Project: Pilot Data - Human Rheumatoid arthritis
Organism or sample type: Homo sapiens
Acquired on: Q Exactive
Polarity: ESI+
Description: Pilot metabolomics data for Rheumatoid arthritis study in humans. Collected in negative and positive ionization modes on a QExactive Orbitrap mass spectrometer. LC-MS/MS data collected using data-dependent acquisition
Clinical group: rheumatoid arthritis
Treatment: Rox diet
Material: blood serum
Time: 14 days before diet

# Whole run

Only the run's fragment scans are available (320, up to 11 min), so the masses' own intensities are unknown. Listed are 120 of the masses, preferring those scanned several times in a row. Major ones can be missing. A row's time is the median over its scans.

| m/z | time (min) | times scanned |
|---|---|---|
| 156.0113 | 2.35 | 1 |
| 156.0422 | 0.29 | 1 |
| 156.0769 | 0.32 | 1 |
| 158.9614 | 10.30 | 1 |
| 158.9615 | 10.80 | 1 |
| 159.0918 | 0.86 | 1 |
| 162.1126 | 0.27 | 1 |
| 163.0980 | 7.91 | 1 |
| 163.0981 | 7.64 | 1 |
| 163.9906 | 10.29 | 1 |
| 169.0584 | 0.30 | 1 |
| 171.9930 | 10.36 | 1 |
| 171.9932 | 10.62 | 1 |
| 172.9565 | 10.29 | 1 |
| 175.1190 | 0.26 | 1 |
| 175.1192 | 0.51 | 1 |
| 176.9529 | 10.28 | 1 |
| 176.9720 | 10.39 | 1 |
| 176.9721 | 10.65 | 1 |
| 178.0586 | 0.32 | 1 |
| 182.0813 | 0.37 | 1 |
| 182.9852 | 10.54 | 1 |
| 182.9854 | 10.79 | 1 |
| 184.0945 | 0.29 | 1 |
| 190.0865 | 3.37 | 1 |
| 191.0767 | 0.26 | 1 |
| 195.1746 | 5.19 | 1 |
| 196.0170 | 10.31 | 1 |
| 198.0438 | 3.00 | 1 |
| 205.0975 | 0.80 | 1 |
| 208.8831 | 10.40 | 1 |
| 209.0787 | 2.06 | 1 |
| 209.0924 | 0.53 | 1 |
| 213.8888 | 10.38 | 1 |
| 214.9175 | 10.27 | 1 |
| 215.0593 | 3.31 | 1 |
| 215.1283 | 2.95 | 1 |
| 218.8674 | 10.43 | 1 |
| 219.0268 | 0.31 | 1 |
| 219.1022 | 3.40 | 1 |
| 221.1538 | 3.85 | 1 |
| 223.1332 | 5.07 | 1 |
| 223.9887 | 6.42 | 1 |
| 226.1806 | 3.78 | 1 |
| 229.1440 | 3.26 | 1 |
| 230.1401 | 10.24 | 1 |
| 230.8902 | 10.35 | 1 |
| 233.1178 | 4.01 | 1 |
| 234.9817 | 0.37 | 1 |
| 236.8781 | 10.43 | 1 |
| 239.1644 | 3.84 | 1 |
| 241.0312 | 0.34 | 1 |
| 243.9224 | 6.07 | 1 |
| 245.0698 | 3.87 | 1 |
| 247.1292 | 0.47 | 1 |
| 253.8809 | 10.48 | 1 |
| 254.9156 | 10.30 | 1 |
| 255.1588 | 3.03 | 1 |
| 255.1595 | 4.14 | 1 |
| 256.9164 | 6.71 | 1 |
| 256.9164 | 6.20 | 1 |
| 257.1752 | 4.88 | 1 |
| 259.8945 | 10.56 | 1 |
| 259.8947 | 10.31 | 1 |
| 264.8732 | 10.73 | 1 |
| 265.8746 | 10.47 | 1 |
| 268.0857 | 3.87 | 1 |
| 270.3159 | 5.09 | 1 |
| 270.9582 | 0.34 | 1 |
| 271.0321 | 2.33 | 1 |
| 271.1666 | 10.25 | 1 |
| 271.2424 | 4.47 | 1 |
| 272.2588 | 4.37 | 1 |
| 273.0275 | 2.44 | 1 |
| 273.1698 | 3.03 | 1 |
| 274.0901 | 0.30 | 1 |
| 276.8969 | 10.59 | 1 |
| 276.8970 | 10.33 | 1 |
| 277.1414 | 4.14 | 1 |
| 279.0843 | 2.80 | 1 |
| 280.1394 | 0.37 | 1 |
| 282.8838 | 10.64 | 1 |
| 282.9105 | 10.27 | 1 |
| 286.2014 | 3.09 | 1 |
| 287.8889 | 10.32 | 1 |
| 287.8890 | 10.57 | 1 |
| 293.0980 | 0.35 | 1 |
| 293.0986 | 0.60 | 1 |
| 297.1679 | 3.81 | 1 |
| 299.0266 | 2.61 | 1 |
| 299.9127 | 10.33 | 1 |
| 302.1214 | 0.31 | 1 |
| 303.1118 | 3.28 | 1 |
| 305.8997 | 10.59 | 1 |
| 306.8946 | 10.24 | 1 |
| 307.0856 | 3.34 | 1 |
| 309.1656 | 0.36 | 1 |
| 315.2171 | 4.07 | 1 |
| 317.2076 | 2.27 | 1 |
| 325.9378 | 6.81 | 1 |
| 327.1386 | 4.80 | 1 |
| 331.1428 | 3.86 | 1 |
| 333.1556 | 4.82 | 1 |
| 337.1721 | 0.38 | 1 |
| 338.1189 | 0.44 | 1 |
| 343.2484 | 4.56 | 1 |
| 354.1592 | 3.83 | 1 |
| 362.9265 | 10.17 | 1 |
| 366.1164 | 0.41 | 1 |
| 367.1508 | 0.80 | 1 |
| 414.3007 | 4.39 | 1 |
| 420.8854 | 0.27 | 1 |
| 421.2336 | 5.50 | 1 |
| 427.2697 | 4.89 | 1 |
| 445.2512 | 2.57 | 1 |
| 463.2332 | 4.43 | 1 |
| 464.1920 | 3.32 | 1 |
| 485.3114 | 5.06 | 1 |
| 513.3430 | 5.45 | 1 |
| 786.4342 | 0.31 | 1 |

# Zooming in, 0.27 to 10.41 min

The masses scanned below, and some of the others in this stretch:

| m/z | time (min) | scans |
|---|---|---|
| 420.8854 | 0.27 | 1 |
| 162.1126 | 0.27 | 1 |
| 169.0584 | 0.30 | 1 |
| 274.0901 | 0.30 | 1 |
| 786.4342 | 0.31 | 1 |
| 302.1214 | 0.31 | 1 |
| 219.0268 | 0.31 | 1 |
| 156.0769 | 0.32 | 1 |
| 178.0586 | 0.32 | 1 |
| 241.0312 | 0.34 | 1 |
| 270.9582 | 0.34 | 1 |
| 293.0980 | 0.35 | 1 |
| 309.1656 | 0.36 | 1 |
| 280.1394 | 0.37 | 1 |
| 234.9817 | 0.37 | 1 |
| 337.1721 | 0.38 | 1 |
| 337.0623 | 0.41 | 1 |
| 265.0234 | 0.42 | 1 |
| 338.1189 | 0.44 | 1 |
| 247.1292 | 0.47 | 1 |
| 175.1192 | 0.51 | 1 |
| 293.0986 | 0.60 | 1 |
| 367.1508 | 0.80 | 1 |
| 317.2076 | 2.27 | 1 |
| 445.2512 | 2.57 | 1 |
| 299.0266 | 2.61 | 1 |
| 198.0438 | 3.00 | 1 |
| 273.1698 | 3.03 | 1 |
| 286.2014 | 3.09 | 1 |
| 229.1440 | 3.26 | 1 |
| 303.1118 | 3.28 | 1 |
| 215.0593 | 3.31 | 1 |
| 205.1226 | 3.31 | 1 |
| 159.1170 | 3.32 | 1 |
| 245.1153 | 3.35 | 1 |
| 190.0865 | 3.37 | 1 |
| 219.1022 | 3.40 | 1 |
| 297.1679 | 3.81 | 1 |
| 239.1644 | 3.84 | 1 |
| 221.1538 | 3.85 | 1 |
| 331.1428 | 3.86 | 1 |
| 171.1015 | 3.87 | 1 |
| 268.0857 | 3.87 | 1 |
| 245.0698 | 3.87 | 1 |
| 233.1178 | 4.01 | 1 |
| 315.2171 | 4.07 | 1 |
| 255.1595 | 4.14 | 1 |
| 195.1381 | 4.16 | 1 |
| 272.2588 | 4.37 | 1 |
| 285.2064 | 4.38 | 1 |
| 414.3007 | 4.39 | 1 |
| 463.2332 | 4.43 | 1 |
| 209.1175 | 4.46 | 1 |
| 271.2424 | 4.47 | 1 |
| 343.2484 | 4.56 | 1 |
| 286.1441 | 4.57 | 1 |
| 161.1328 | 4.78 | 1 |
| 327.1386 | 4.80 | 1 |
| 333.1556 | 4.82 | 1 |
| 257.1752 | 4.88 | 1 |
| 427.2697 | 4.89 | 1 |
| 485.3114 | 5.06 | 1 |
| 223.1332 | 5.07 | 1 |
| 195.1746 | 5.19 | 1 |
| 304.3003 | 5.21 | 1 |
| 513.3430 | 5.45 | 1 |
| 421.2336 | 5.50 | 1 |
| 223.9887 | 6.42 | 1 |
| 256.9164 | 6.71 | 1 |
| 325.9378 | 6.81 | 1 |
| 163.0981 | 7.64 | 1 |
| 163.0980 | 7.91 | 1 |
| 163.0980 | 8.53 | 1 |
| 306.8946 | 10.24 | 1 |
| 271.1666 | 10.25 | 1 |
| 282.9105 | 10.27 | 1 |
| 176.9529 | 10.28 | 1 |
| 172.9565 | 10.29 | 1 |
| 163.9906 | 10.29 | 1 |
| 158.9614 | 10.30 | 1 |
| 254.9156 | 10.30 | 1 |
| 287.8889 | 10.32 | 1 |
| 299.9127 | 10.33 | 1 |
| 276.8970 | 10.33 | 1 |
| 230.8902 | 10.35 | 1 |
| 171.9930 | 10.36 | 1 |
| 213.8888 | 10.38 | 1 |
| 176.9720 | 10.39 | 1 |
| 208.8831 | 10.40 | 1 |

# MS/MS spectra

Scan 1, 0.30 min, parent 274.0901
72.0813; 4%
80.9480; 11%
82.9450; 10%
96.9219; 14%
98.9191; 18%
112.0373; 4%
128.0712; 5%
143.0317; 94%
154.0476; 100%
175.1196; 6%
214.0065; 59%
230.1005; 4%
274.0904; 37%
Likely CC(NC(C=O)C(O)C(O)C(O)CO)C(=O)O (C9H17NO7, [M+Na]+). Confidence 0.71.
Assigned peaks: 274.0904 = C9H17NNaO7+ precursor; 230.1005 = C8H17NNaO5+; 154.0476 = C5H9NNaO3+; 143.0317 = C4H8NaO4+; 128.0712 = C6H10NO2+; 112.0373 = C3H7NNaO2+; 72.0813 = C4H10N+
Possible structures for C9H17NO7 [M+Na]+ (probability): CC(NC(C=O)C(O)C(O)C(O)CO)C(=O)O 0.71; CC(NC1C(O)OC(CO)C(O)C1O)C(=O)O (in silico) 0.03; none of these 0.26

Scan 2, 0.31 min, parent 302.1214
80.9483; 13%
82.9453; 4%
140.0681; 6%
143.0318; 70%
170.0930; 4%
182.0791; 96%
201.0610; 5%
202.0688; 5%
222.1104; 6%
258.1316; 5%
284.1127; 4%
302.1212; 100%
Likely formula C11H21NO7 ([M+Na]+, ion C11H21NNaO7+). Confidence 0.98.
Assigned peaks: 302.1212 = C11H21NNaO7+ precursor; 258.1316 = C10H21NNaO5+; 222.1104 = C10H17NNaO3+; 202.0688 = C6H13NNaO5+; 182.0791 = C7H13NNaO3+; 143.0318 = C4H8NaO4+; 140.0681 = C5H11NNaO2+
Possible structures for C11H21NO7 [M+Na]+ (probability): CC(C)C(NC(C=O)C(O)C(O)C(O)CO)C(=O)O 0.13; N-(1-deoxy-fructopyranos-1-yl)-valine betaine, CC(C)C(NCC1(O)OCC(O)C(O)C1O)C(=O)O 0.05; none of these 0.82

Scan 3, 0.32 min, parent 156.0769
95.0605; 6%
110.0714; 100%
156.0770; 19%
histidine, NC(Cc1c[nH]cn1)C(=O)O; C6H9N3O2, [M+H]+. No standard was run. Confidence 0.91.
Assigned peaks: 156.0770 = C6H10N3O2+ precursor; 110.0714 = C5H8N3+ histidine immonium; 95.0605 = C5H7N2+
Possible structures for C6H9N3O2 [M+H]+ (probability): histidine, NC(Cc1c[nH]cn1)C(=O)O 0.91; none of these 0.09

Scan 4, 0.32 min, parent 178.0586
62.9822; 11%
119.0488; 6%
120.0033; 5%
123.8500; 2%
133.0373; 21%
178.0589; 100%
Appears at about the same time as scan 3, and together they fit one molecule, C6H9N3O2, as [M+H]+ there and [M+Na]+ here. histidine, NC(Cc1c[nH]cn1)C(=O)O; C6H9N3O2, [M+Na]+. No standard was run. Confidence 0.93. Likely class: Carboxylic acids and derivatives.
Assigned peaks: 178.0589 = C6H9N3NaO2+ precursor; 133.0373 = C5H6N2NaO+; 119.0488 = C6H5N3+•
Possible structures for C6H9N3O2 [M+Na]+ (probability): histidine, NC(Cc1c[nH]cn1)C(=O)O 0.93; none of these 0.07

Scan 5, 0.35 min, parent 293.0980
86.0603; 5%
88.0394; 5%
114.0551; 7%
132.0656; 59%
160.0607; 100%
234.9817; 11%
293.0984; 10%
[M+H]+ of EDTA (C10H16N2O8); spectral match. N(CCN(CC(=O)O)CC(=O)O)(CC(=O)O)CC(=O)O.
Assigned peaks: 293.0984 = C10H17N2O8+ precursor; 160.0607 = C6H10NO4+; 132.0656 = C5H10NO3+; 114.0551 = C5H8NO2+; 88.0394 = C3H6NO2+; 86.0603 = C4H8NO+

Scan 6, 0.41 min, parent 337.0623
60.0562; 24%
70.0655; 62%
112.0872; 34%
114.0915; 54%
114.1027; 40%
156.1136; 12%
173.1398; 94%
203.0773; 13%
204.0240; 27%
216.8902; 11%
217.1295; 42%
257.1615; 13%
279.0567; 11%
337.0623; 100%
Elutes with scan 5, and together they fit one molecule, C10H16N2O8, as [M+H]+ there and [M+2Na-H]+ here. Going by this scan only: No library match. No formula scored well. By mass alone: 114.1027 C5H12N3+, 114.0915 C6H12NO+, 112.0872 C5H10N3+, 70.0655 C4H8N+. Possible markers: 70.0655 (proline immonium).

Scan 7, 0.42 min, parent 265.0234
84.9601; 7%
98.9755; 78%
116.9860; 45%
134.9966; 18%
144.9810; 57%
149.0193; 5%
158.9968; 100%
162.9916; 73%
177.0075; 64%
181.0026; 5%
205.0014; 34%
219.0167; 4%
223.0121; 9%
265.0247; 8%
Reads as calcium adduct ion (CaC7H13O8+). Confidence 0.92.

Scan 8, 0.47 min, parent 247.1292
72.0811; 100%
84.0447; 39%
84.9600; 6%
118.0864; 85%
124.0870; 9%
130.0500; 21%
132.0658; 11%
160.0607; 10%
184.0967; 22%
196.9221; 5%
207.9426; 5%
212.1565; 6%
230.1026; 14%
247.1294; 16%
Tentatively gamma-glutamylvaline, CC(C)C(NC(=O)CCC(N)C(=O)O)C(=O)O (C10H18N2O5, [M+H]+). Confidence 0.70. Likely class: Carboxylic acids and derivatives.
Assigned peaks: 247.1294 = C10H19N2O5+ precursor; 230.1026 = C10H16NO5+; 184.0967 = C9H14NO3+; 160.0607 = C6H10NO4+; 132.0658 = C5H10NO3+; 130.0500 = C5H8NO3+; 118.0864 = C5H12NO2+; 84.0447 = C4H6NO+; 72.0811 = C4H10N+
Possible structures for C10H18N2O5 [M+H]+ (probability): gamma-glutamylvaline, CC(C)C(NC(=O)CCC(N)C(=O)O)C(=O)O 0.70; 2-amino-5-[[(1S)-1-carboxybutyl]amino]-5-oxopentanoic acid, CCCC(NC(=O)CCC(N)C(=O)O)C(=O)O 0.04; none of these 0.26

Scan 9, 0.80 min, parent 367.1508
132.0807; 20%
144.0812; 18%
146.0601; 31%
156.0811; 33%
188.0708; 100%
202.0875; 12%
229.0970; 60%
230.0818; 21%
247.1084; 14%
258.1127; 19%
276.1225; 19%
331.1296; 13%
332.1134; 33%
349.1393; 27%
[M+H]+ of C17H22N2O7; probably 1-beta-D-Glucopyranosyl-L-tryptophan, NC(Cc1cn(C2OC(CO)C(O)C(O)C2O)c2ccccc12)C(=O)O or a near isomer. Confidence 0.85.
Assigned peaks: 349.1393 = C17H21N2O6+; 332.1134 = C17H18NO6+; 331.1296 = C17H19N2O5+; 276.1225 = C15H18NO4+; 258.1127 = C15H16NO3+; 247.1084 = C13H15N2O3+; 230.0818 = C13H12NO3+; 229.0970 = C13H13N2O2+; 202.0875 = C12H12NO2+; 188.0708 = C11H10NO2+; 156.0811 = C11H10N+; 146.0601 = C9H8NO+; 144.0812 = C10H10N+; 132.0807 = C9H10N+

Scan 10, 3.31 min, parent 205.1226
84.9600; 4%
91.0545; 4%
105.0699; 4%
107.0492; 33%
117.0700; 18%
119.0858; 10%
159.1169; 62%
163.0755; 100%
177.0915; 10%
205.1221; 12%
The ion is C13H17O2+. Confidence 1.00. Likely class: Phenylpropanoic acids.
Assigned peaks: 205.1221 = C13H17O2+ precursor; 177.0915 = C11H13O2+; 163.0755 = C10H11O2+; 159.1169 = C12H15+; 119.0858 = C9H11+; 117.0700 = C9H9+; 107.0492 = C7H7O+; 105.0699 = C8H9+; 91.0545 = C7H7+

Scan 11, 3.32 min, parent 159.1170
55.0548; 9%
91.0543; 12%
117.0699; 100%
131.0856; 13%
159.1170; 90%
The ion is C12H15+. Possibly formed in the source. Confidence 0.99.
Assigned peaks: 159.1170 = C12H15+ precursor; 131.0856 = C10H11+; 117.0699 = C9H9+; 91.0543 = C7H7+; 55.0548 = C4H7+

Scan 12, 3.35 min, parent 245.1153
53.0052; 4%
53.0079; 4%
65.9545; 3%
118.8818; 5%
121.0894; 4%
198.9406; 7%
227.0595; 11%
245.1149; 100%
Ion formula probably C13H18NaO3+. Another ion of the same compound would help confirm this.

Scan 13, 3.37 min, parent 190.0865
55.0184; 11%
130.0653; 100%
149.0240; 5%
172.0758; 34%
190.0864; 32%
Likely formula C11H11NO2 ([M+H]+, ion C11H12NO2+). Confidence 0.98. Likely class: Indoles and derivatives.
Assigned peaks: 190.0864 = C11H12NO2+ precursor; 172.0758 = C11H10NO+; 130.0653 = C9H8N+; 55.0184 = C3H3O+
Possible structures for C11H11NO2 [M+H]+ (probability): Indole-3-propionic acid, O=C(O)CCc1c[nH]c2ccccc12 0.44; none of these 0.56

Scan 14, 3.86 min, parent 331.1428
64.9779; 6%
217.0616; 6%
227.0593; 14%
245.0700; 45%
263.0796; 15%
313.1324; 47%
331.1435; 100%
The ion is best explained as C14H16FN8O+.
Assigned peaks: 331.1435 = C14H16FN8O+ precursor; 313.1324 = C14H14FN8+; 263.0796 = C9H8FN8O+; 245.0700 = C9H6FN8+

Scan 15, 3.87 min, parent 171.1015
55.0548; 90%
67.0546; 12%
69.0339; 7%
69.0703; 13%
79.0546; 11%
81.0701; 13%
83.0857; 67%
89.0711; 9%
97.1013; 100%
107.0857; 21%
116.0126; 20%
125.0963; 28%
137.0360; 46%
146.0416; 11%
The ion is C9H15O3+. Confidence 1.00.
Assigned peaks: 125.0963 = C8H13O+; 107.0857 = C8H11+; 97.1013 = C7H13+; 83.0857 = C6H11+; 81.0701 = C6H9+; 79.0546 = C6H7+; 69.0703 = C5H9+; 69.0339 = C4H5O+; 67.0546 = C5H7+; 55.0548 = C4H7+
Possible structures (probability): Azelaic acid, O=C(O)CCCCCCCC(=O)O as [M+H-H2O]+ 0.09; 4-butyloxane-2,6-dione, CCCCC1CC(=O)OC(=O)C1 as [M+H]+ 0.04; none of these 0.87

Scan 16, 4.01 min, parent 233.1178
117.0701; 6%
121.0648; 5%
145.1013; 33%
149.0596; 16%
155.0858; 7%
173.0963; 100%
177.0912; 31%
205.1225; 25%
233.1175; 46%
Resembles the [M+H-H2O]+ spectrum of Ibuprofen carboxy acid (CC(Cc1ccc(C(C)C(=O)O)cc1)C(=O)O, m/z 219.1016); the precursor differs by +CH2. Ion formula C14H17O3+. Likely change: one more CH2 (methylated form or homolog). The scaffold is a hypothesis.
Assigned peaks: 233.1175 = C14H17O3+ precursor; 205.1225 = C13H17O2+; 177.0912 = C11H13O2+; 173.0963 = C12H13O+; 155.0858 = C12H11+; 145.1013 = C11H13+; 121.0648 = C8H9O+; 117.0701 = C9H9+

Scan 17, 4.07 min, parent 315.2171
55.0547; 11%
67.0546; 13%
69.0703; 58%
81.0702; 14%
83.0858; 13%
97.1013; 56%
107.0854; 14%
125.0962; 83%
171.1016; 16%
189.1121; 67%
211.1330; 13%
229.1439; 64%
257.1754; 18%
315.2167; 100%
Ion formula probably C17H31O5+. Confidence 0.59.
Assigned peaks: 315.2167 = C17H31O5+ precursor; 257.1754 = C14H25O4+; 229.1439 = C12H21O4+; 211.1330 = C12H19O3+; 189.1121 = C9H17O4+; 171.1016 = C9H15O3+; 125.0962 = C8H13O+; 107.0854 = C8H11+; 97.1013 = C7H13+; 83.0858 = C6H11+; 81.0702 = C6H9+; 69.0703 = C5H9+; 67.0546 = C5H7+; 55.0547 = C4H7+

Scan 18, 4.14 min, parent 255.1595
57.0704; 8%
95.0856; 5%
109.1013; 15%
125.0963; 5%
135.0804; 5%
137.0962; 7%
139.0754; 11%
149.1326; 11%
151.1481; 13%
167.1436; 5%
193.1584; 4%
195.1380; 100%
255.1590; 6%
Likely formula C14H22O4 ([M+H]+, ion C14H23O4+). Confidence 0.91.
Assigned peaks: 255.1590 = C14H23O4+ precursor; 195.1380 = C12H19O2+; 193.1584 = C13H21O+; 167.1436 = C11H19O+; 151.1481 = C11H19+; 149.1326 = C11H17+; 139.0754 = C8H11O2+; 137.0962 = C9H13O+; 135.0804 = C9H11O+; 125.0963 = C8H13O+; 109.1013 = C8H13+; 95.0856 = C7H11+; 57.0704 = C4H9+

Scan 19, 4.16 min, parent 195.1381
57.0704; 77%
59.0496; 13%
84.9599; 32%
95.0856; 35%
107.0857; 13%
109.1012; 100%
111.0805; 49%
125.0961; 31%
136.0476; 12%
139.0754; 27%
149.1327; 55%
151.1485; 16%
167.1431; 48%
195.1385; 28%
The ion is C12H19O2+. Confidence 1.00.
Assigned peaks: 195.1385 = C12H19O2+ precursor; 167.1431 = C11H19O+; 151.1485 = C11H19+; 149.1327 = C11H17+; 139.0754 = C8H11O2+; 125.0961 = C8H13O+; 111.0805 = C7H11O+; 109.1012 = C8H13+; 107.0857 = C8H11+; 95.0856 = C7H11+; 59.0496 = C3H7O+; 57.0704 = C4H9+

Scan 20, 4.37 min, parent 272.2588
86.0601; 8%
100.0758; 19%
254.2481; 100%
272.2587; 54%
Likely formula C16H33NO2 ([M+H]+, ion C16H34NO2+). Confidence 0.81.
Assigned peaks: 272.2587 = C16H34NO2+ precursor; 254.2481 = C16H32NO+; 100.0758 = C5H10NO+; 86.0601 = C4H8NO+
Possible structures for C16H33NO2 [M+H]+ (probability): CCCCCCCCCCCCN1CCOC(O)C1 (in silico) 0.11; none of these 0.89

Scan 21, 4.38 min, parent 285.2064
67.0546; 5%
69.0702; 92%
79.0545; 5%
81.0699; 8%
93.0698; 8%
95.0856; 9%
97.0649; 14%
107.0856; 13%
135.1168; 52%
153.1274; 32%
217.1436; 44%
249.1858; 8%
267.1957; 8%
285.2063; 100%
Likely formula C16H28O4 ([M+H]+, ion C16H29O4+). Confidence 0.75.
Assigned peaks: 285.2063 = C16H29O4+ precursor; 267.1957 = C16H27O3+; 249.1858 = C16H25O2+; 217.1436 = C11H21O4+; 153.1274 = C10H17O+; 135.1168 = C10H15+; 107.0856 = C8H11+; 97.0649 = C6H9O+; 95.0856 = C7H11+; 93.0698 = C7H9+; 81.0699 = C6H9+; 79.0545 = C6H7+; 69.0702 = C5H9+; 67.0546 = C5H7+
Possible structures for C16H28O4 [M+H]+ (probability): 3,3-dimethyl-1,5-dioxacyclohexadecane-6,16-dione, CC1(C)COC(=O)CCCCCCCCCC(=O)OC1 0.24; 1,7-dioxacyclooctadecane-8,18-dione, O=C1CCCCCCCCCC(=O)OCCCCCO1 0.22; none of these 0.54

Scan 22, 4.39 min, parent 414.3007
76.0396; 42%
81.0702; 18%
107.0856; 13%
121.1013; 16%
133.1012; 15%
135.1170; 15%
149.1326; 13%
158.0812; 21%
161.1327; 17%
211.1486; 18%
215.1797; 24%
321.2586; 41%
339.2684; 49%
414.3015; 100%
C26H43NO5, seen as [M+H-2H2O]+. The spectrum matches Glycoursodeoxycholic acid, CC(CCC(=O)NCC(=O)O)C1CCC2C3C(O)CC4CC(O)CCC4(C)C3CCC12C (MSI level 2). Ambiguous: glycodeoxycholic acid (CC(CCC(=O)NCC(=O)O)C1CCC2C3CCC4CC(O)CCC4(C)C3CC(O)C12C) fits too. Compound class: Steroids and steroid derivatives.
Assigned peaks: 414.3015 = C26H40NO3+ precursor; 339.2684 = C24H35O+; 321.2586 = C24H33+; 215.1797 = C16H23+; 211.1486 = C16H19+; 161.1327 = C12H17+; 158.0812 = C7H12NO3+; 149.1326 = C11H17+; 135.1170 = C10H15+; 133.1012 = C10H13+; 121.1013 = C9H13+; 107.0856 = C8H11+; 81.0702 = C6H9+; 76.0396 = C2H6NO2+

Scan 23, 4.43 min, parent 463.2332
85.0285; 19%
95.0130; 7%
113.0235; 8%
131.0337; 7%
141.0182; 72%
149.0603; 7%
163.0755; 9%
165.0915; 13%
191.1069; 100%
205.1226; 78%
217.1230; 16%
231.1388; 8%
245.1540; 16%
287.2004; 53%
The ion is C25H35O8+. Confidence 0.98.
Assigned peaks: 287.2004 = C19H27O2+; 245.1540 = C16H21O2+; 231.1388 = C15H19O2+; 217.1230 = C14H17O2+; 205.1226 = C13H17O2+; 191.1069 = C12H15O2+; 165.0915 = C10H13O2+; 163.0755 = C10H11O2+; 149.0603 = C9H9O2+; 141.0182 = C6H5O4+; 131.0337 = C5H7O4+; 113.0235 = C5H5O3+; 95.0130 = C5H3O2+; 85.0285 = C4H5O2+

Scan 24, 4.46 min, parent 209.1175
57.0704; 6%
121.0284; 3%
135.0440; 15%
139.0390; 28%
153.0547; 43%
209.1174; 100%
The ion is C12H17O3+. Confidence 1.00.
Assigned peaks: 209.1174 = C12H17O3+ precursor; 153.0547 = C8H9O3+; 139.0390 = C7H7O3+; 135.0440 = C8H7O2+; 121.0284 = C7H5O2+; 57.0704 = C4H9+

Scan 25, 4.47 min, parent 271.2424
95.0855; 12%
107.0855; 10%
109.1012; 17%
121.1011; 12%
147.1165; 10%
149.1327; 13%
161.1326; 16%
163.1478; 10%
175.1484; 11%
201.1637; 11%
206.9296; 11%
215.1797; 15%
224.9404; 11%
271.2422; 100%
The ion is C20H31+. Confidence 1.00.
Assigned peaks: 271.2422 = C20H31+ precursor; 215.1797 = C16H23+; 201.1637 = C15H21+; 175.1484 = C13H19+; 163.1478 = C12H19+; 161.1326 = C12H17+; 149.1327 = C11H17+; 147.1165 = C11H15+; 121.1011 = C9H13+; 109.1012 = C8H13+; 107.0855 = C8H11+; 95.0855 = C7H11+

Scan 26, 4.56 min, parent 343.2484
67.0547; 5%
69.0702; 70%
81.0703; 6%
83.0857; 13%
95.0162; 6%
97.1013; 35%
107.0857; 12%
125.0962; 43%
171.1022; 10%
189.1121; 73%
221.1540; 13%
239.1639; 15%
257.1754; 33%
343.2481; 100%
The ion is C19H35O5+. Confidence 0.97.
Assigned peaks: 343.2481 = C19H35O5+ precursor; 257.1754 = C14H25O4+; 239.1639 = C14H23O3+; 189.1121 = C9H17O4+; 171.1022 = C9H15O3+; 125.0962 = C8H13O+; 107.0857 = C8H11+; 97.1013 = C7H13+; 83.0857 = C6H11+; 81.0703 = C6H9+; 69.0702 = C5H9+; 67.0547 = C5H7+

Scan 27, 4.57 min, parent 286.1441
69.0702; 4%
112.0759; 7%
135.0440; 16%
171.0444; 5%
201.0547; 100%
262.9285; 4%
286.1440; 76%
Piperine, C17H19NO3, [M+H]+, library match (level 2). SMILES O=C(C=CC=Cc1ccc2c(c1)OCO2)N1CCCCC1.
Assigned peaks: 286.1440 = C17H20NO3+ precursor; 201.0547 = C12H9O3+; 171.0444 = C11H7O2+; 135.0440 = C8H7O2+; 112.0759 = C6H10NO+

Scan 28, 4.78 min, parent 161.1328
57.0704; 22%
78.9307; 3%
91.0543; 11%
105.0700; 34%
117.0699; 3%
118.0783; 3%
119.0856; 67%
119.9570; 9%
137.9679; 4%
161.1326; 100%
The ion is C12H17+. Confidence 1.00. Likely class: Benzene and substituted derivatives.
Assigned peaks: 161.1326 = C12H17+ precursor; 119.0856 = C9H11+; 117.0699 = C9H9+; 105.0700 = C8H9+; 91.0543 = C7H7+; 57.0704 = C4H9+

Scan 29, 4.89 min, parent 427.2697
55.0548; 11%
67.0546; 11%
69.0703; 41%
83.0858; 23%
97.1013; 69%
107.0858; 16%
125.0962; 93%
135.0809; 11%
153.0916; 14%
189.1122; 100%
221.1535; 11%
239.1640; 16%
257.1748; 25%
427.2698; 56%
Ion formula probably C23H39O7+. Confidence 0.51.
Assigned peaks: 427.2698 = C23H39O7+ precursor; 257.1748 = C14H25O4+; 239.1640 = C14H23O3+; 221.1535 = C14H21O2+; 189.1122 = C9H17O4+; 153.0916 = C9H13O2+; 135.0809 = C9H11O+; 125.0962 = C8H13O+; 107.0858 = C8H11+; 97.1013 = C7H13+; 83.0858 = C6H11+; 69.0703 = C5H9+; 67.0546 = C5H7+; 55.0548 = C4H7+

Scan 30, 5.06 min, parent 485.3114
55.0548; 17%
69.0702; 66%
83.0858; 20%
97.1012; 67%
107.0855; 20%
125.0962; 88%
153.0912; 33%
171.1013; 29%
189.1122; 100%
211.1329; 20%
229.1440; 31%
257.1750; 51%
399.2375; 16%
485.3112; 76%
Ion formula probably C26H45O8+. Confidence 0.69.
Assigned peaks: 485.3112 = C26H45O8+ precursor; 399.2375 = C21H35O7+; 257.1750 = C14H25O4+; 229.1440 = C12H21O4+; 211.1329 = C12H19O3+; 189.1122 = C9H17O4+; 171.1013 = C9H15O3+; 153.0912 = C9H13O2+; 125.0962 = C8H13O+; 107.0855 = C8H11+; 97.1012 = C7H13+; 83.0858 = C6H11+; 69.0702 = C5H9+; 55.0548 = C4H7+

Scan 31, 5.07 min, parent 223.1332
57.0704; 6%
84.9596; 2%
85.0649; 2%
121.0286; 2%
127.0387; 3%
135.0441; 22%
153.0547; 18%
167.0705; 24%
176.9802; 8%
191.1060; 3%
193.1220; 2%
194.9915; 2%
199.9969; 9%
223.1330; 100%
The ion is C13H19O3+. Confidence 0.99.
Assigned peaks: 223.1330 = C13H19O3+ precursor; 193.1220 = C12H17O2+; 191.1060 = C12H15O2+; 167.0705 = C9H11O3+; 153.0547 = C8H9O3+; 135.0441 = C8H7O2+; 127.0387 = C6H7O3+; 121.0286 = C7H5O2+; 85.0649 = C5H9O+; 57.0704 = C4H9+

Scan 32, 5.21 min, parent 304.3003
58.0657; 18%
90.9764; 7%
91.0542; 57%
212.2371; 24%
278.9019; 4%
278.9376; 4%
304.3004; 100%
The ion is C21H38N+. Confidence 1.00. Likely class: Benzene and substituted derivatives.
Assigned peaks: 304.3004 = C21H38N+ precursor; 212.2371 = C14H30N+; 91.0542 = C7H7+; 58.0657 = C3H8N+

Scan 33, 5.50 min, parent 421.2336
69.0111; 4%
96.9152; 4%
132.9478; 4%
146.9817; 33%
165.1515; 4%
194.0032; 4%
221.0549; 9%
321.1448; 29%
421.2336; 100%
Likely formula C18H39O7P ([M+Na]+, ion C18H39NaO7P+). Confidence 0.97. Likely class: Organic phosphoric acids and derivatives.
Assigned peaks: 421.2336 = C18H39NaO7P+ precursor; 321.1448 = C12H27NaO6P+; 221.0549 = C6H15NaO5P+; 146.9817 = C2H5NaO4P+
Possible structures for C18H39O7P [M+Na]+ (probability): Tri(butoxyethyl)phosphate, CCCCOCCOP(=O)(OCCOCCCC)OCCOCCCC 0.17; none of these 0.83

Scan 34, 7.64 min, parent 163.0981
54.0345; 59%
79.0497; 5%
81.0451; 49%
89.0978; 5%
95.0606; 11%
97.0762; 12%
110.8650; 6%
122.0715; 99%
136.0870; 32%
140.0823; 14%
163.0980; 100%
The ion is C8H11N4+. Confidence 1.00.
Assigned peaks: 163.0980 = C8H11N4+ precursor; 136.0870 = C7H10N3+; 122.0715 = C6H8N3+; 97.0762 = C5H9N2+; 95.0606 = C5H7N2+; 81.0451 = C4H5N2+; 54.0345 = C3H4N+

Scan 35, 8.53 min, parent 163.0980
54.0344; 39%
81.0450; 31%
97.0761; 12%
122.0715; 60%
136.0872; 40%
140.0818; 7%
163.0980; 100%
The ion is C8H11N4+. Confidence 1.00.
Assigned peaks: 163.0980 = C8H11N4+ precursor; 136.0872 = C7H10N3+; 122.0715 = C6H8N3+; 97.0761 = C5H9N2+; 81.0450 = C4H5N2+; 54.0344 = C3H4N+

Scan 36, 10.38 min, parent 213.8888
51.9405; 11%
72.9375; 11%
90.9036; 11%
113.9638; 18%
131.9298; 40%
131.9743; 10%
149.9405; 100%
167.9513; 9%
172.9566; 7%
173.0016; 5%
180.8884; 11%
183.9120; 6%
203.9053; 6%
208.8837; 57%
Likely inorganic or metal-containing ion. Confidence 0.80.

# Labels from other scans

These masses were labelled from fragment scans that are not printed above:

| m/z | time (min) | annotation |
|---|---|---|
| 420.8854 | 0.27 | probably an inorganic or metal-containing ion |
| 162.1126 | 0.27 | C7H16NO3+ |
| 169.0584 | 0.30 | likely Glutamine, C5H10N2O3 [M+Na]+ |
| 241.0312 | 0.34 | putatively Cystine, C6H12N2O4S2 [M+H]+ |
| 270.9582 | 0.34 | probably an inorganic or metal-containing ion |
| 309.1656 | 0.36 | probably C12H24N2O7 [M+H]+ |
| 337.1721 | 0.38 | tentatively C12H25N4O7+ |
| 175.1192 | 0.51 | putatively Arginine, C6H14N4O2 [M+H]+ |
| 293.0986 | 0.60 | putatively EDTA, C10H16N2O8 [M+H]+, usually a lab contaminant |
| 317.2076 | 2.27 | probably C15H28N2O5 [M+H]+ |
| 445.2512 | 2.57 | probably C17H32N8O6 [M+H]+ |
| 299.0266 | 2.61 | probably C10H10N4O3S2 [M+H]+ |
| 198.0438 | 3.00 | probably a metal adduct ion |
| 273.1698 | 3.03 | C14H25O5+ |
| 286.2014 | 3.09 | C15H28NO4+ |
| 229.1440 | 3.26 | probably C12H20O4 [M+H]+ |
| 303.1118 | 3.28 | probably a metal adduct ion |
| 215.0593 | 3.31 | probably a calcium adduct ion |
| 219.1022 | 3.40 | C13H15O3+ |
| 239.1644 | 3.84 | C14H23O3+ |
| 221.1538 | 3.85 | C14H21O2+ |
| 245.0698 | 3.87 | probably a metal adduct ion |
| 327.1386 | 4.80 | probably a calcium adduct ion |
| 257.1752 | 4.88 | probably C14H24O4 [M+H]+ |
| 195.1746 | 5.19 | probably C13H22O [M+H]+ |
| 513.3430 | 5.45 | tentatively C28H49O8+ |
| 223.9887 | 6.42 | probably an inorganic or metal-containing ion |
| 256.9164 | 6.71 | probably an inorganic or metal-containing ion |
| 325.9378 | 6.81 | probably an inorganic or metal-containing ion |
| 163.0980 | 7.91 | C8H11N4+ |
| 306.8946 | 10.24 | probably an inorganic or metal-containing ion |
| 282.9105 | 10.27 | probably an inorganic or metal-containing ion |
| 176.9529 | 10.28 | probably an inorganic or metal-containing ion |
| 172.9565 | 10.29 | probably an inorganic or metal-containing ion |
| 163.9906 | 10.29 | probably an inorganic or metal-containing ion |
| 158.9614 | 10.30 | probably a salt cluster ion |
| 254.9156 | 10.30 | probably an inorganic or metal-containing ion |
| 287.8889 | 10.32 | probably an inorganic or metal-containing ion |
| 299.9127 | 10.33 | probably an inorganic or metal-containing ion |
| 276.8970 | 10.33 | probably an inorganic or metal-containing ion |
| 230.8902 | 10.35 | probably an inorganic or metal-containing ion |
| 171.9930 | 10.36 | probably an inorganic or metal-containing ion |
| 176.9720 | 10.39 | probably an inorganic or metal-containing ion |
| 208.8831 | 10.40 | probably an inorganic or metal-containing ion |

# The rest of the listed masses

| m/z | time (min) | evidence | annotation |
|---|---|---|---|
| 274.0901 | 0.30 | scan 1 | likely CC(NC(C=O)C(O)C(O)C(O)CO)C(=O)O, C9H17NO7 [M+Na]+ |
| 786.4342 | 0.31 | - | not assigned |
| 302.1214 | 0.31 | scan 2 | probably C11H21NO7 [M+Na]+ |
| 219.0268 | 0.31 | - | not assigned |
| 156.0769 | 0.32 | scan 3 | histidine, C6H9N3O2 [M+H]+ |
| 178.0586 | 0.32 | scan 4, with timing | probably [M+Na]+ of the molecule that gives 156.0769 (histidine) |
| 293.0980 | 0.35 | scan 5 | putatively EDTA, C10H16N2O8 [M+H]+, usually a lab contaminant |
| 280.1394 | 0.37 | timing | probably [M+H]+ of the molecule that gives 302.1214 (C11H21NO7) |
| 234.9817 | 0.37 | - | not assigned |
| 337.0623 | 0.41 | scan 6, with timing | probably [M+2Na-H]+ of the molecule that gives 293.0980 (putatively EDTA), usually a lab contaminant |
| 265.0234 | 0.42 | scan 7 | probably a calcium adduct ion |
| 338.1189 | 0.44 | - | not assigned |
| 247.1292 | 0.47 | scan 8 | tentatively gamma-glutamylvaline, C10H18N2O5 [M+H]+ |
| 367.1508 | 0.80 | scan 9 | likely 1-beta-D-Glucopyranosyl-L-tryptophan or an isomer, C17H22N2O7 [M+H]+ |
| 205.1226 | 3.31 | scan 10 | C13H17O2+ |
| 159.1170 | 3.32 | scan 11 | C12H15+ |
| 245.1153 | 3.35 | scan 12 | tentatively C13H18NaO3+ |
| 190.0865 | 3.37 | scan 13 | probably C11H11NO2 [M+H]+ |
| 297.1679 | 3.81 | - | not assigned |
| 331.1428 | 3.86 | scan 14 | C14H16FN8O+ |
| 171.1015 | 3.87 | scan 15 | C9H15O3+ |
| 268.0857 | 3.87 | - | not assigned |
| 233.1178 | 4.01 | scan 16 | C14H17O3+ |
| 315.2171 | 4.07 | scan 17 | tentatively C17H31O5+ |
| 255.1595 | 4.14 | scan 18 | probably C14H22O4 [M+H]+ |
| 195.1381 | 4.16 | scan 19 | C12H19O2+ |
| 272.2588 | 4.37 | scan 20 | probably C16H33NO2 [M+H]+ |
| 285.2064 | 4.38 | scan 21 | probably C16H28O4 [M+H]+ |
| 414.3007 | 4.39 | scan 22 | putatively Glycoursodeoxycholic acid or an isomer, C26H43NO5 [M+H-2H2O]+ |
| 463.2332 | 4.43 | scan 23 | C25H35O8+ |
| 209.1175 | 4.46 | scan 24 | C12H17O3+ |
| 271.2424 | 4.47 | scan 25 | C20H31+ |
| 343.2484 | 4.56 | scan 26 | C19H35O5+ |
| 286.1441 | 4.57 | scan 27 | putatively Piperine, C17H19NO3 [M+H]+ |
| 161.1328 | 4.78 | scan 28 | C12H17+ |
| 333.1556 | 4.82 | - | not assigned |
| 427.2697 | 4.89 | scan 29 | tentatively C23H39O7+ |
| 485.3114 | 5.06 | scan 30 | tentatively C26H45O8+ |
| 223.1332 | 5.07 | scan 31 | C13H19O3+ |
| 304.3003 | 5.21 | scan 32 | C21H38N+ |
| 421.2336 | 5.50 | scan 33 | probably C18H39O7P [M+Na]+ |
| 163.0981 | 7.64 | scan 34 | C8H11N4+ |
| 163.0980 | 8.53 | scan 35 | C8H11N4+ |
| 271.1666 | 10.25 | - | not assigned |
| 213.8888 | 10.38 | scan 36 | probably an inorganic or metal-containing ion |

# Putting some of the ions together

- At 0.31 min, 2 masses probably come from one molecule, C11H21NO7: 302.1214 [M+Na]+ and 280.1394 [M+H]+.
- At 0.32 min, 2 masses probably come from one molecule, histidine (C6H9N3O2): 156.0769 [M+H]+ and 178.0586 [M+Na]+.
- At 0.35 min, 2 masses probably come from one molecule, putatively EDTA (C10H16N2O8), usually a lab contaminant: 293.0980 [M+H]+ and 337.0623 [M+2Na-H]+.